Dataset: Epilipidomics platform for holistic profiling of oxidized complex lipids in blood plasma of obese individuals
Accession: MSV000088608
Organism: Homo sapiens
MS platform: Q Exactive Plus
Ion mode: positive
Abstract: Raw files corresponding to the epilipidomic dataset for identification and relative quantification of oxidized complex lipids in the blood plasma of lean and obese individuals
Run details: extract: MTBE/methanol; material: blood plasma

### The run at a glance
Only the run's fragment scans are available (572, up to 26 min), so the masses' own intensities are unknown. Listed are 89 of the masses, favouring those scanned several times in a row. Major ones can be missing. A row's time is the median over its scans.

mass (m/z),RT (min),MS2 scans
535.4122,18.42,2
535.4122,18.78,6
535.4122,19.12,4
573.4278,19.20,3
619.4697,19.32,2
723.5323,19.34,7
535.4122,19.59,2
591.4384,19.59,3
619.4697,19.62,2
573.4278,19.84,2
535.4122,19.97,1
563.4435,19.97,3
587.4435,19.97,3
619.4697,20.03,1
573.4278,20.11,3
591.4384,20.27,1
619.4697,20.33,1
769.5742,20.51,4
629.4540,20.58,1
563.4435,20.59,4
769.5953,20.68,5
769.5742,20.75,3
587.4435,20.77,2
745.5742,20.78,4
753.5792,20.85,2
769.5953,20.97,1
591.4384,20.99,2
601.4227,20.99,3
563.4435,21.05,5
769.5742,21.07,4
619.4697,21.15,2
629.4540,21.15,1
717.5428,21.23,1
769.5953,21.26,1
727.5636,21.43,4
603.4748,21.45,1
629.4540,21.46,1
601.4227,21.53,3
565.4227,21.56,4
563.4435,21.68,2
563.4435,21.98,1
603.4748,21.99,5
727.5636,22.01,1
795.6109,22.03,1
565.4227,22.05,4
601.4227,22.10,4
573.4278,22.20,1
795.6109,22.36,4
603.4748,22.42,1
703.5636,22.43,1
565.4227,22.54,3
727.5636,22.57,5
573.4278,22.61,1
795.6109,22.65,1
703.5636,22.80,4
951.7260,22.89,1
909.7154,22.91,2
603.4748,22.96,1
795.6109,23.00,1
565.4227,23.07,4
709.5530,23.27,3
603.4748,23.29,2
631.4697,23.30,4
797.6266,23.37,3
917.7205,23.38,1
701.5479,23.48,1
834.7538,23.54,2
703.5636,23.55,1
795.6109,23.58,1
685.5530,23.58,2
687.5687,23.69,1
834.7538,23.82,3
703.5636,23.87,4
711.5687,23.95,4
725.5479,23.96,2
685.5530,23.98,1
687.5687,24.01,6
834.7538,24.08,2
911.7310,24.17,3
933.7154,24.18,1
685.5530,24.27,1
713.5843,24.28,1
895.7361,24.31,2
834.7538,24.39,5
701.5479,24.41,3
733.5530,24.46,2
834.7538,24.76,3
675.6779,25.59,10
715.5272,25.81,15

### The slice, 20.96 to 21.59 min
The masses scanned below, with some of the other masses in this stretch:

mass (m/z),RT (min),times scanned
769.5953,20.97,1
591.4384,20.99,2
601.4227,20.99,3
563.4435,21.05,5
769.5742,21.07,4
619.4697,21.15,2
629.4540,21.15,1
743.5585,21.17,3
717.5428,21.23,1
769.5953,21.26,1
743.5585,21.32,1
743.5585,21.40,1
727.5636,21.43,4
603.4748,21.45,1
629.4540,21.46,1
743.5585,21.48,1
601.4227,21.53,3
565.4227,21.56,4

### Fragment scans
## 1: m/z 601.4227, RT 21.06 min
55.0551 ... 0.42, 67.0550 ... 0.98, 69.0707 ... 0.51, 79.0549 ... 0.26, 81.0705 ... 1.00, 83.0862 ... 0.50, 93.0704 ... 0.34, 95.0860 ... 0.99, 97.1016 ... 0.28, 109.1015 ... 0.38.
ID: By mass alone: 109.1015 C8H13+, 97.1016 C7H13+, 95.0860 C7H11+, 93.0704 C7H9+, 83.0862 C6H11+, 81.0705 C6H9+, 79.0549 C6H7+.

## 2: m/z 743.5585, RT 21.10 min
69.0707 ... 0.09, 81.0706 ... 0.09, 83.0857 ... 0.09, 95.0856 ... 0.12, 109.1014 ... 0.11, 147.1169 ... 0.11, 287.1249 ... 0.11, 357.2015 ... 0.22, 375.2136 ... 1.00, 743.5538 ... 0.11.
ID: By mass alone: 109.1014 C8H13+, 95.0856 C7H11+, 83.0857 C6H11+, 81.0706 C6H9+.

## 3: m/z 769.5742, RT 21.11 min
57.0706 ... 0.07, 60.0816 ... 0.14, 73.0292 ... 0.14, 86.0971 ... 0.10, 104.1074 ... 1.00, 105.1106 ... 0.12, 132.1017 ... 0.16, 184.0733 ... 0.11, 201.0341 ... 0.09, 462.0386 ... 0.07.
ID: By mass alone: 104.1074 C5H14NO+, 86.0971 C5H12N+, 73.0292 C3H5O2+. Often a marker: 104.1074 (choline); isomers are possible.

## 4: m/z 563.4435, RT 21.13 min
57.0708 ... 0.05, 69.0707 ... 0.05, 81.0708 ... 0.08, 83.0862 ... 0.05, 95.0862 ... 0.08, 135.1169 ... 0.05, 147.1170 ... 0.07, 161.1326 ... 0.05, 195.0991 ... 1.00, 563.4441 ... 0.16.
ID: Best ion formula, uncertain: C36H60NaO3+.
Annotated peaks:
- 57.0708 C4H9+
- 69.0707 C5H9+
- 81.0708 C6H9+
- 83.0862 C6H11+
- 95.0862 C7H11+
- 135.1169 C10H15+
- 147.1170 C11H15+
- 161.1326 C12H17+
- 195.0991 C9H16NaO3+
- 563.4441 C36H60NaO3+ precursor
Chance of each structure for C36H60O3 [M+Na]+:
- 34% CC(C)CCCC(C)C1CCC2C3CC=C4CC(OC(=O)CCCCCCCC=O)CCC4(C)C3CCC12C
- 7% CC(=O)CCCCCCC(=O)OC1CCC2(C)C(=CCC3C2CCC2(C)C(C(C)CCCC(C)C)CCC32)C1
- 59% none of these

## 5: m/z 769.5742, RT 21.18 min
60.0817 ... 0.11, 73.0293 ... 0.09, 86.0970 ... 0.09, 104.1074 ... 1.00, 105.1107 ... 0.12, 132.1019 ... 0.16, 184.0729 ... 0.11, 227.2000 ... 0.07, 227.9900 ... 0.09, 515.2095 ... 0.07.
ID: By mass alone: 104.1074 C5H14NO+, 86.0970 C5H12N+. Often a marker: 104.1074 (choline); isomers are possible.

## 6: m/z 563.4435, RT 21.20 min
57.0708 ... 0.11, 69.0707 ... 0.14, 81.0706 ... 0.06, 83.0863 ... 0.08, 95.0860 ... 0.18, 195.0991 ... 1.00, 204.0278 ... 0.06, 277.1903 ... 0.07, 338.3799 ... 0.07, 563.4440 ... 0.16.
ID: Ion C36H60NaO3+, likely [M+Na]+ of C36H60O3; structure open.
Annotated peaks:
- 57.0708 C4H9+
- 69.0707 C5H9+
- 81.0706 C6H9+
- 83.0863 C6H11+
- 95.0860 C7H11+
- 195.0991 C9H16NaO3+
- 563.4440 C36H60NaO3+ precursor
Chance of each structure for C36H60O3 [M+Na]+:
- 17% CC(=O)CCCCCCC(=O)OC1CCC2(C)C(=CCC3C2CCC2(C)C(C(C)CCCC(C)C)CCC32)C1
- 16% CC(C)CCCC(C)C1CCC2C3CC=C4CC(OC(=O)CCCCCCCC=O)CCC4(C)C3CCC12C
- 3% CC(C)CCCC(C)C1CCC2C3CC=C4CC(OC(=O)CCC(=O)CC(C)(C)C)CCC4(C)C3CCC12C
- 64% none of these

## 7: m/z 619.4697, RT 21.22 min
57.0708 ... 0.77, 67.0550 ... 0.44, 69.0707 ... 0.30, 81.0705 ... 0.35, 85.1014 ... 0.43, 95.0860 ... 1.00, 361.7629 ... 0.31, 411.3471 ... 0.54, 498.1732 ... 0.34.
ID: Best ion formula, uncertain: C41H63O4+. A better scan would help confirm this.
Annotated peaks:
- 57.0708 C4H9+
- 67.0550 C5H7+
- 69.0707 C5H9+
- 81.0705 C6H9+
- 85.1014 C6H13+
- 95.0860 C7H11+

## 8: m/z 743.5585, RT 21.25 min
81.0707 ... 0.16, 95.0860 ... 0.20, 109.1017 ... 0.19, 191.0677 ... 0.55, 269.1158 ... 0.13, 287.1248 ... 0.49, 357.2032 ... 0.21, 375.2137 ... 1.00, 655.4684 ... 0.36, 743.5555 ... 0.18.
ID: Best ion formula, uncertain: C47H76NaO5+.

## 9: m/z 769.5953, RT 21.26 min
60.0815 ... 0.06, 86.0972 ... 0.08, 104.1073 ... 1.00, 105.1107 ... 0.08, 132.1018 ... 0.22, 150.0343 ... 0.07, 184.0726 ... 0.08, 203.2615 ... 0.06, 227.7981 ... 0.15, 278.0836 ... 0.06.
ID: By mass alone: 104.1073 C5H14NO+, 86.0972 C5H12N+. Often a marker: 104.1073 (choline); isomers are possible.

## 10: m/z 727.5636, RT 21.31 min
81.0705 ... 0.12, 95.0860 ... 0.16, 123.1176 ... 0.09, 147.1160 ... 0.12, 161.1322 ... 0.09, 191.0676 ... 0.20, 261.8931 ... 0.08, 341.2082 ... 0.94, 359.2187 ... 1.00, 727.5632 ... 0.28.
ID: By mass alone: 123.1176 C9H15+, 95.0860 C7H11+, 81.0705 C6H9+.

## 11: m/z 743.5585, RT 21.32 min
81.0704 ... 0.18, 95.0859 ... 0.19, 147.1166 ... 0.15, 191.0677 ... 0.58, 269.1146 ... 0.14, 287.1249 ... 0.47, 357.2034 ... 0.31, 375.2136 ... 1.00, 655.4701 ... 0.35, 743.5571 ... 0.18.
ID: Best ion formula, uncertain: C47H76NaO5+.

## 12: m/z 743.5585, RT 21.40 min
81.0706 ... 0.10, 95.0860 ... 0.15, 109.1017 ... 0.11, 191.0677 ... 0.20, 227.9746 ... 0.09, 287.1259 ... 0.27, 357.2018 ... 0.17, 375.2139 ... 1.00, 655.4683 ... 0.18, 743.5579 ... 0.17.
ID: Best ion formula, uncertain: C47H76NaO5+.

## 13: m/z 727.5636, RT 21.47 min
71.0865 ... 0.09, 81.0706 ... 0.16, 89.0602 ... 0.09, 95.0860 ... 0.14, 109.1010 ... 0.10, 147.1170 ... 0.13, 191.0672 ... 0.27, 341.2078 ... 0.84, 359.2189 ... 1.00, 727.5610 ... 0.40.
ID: By mass alone: 147.1170 C11H15+, 95.0860 C7H11+, 89.0602 C4H9O2+, 81.0706 C6H9+.

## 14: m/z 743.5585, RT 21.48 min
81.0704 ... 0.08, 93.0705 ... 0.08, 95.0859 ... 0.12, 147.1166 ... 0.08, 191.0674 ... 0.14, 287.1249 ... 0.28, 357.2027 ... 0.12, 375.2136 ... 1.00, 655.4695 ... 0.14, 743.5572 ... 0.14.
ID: Best ion formula, uncertain: C47H76NaO5+.

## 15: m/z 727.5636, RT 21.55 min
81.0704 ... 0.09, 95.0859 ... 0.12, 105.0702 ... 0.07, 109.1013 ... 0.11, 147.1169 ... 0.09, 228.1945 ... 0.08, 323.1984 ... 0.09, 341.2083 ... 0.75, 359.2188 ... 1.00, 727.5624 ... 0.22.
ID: Best ion formula, uncertain: C47H76NaO4+.

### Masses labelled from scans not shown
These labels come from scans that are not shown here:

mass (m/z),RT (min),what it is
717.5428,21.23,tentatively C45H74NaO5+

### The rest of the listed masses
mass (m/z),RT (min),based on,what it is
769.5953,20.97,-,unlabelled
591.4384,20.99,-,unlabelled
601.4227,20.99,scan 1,unlabelled
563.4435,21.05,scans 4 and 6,probably C36H60O3 [M+Na]+
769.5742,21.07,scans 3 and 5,unlabelled
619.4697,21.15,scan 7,tentatively C41H63O4+
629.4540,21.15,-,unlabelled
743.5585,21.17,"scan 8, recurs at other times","tentatively C47H76NaO5+ (perhaps background, or a peak's tail)"
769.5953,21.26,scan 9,unlabelled
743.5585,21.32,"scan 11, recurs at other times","tentatively C47H76NaO5+ (perhaps background, or a peak's tail)"
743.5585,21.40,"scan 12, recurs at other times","tentatively C47H76NaO5+ (perhaps background, or a peak's tail)"
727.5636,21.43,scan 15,tentatively C47H76NaO4+
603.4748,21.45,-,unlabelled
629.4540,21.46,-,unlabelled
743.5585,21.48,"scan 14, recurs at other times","tentatively C47H76NaO5+ (perhaps background, or a peak's tail)"
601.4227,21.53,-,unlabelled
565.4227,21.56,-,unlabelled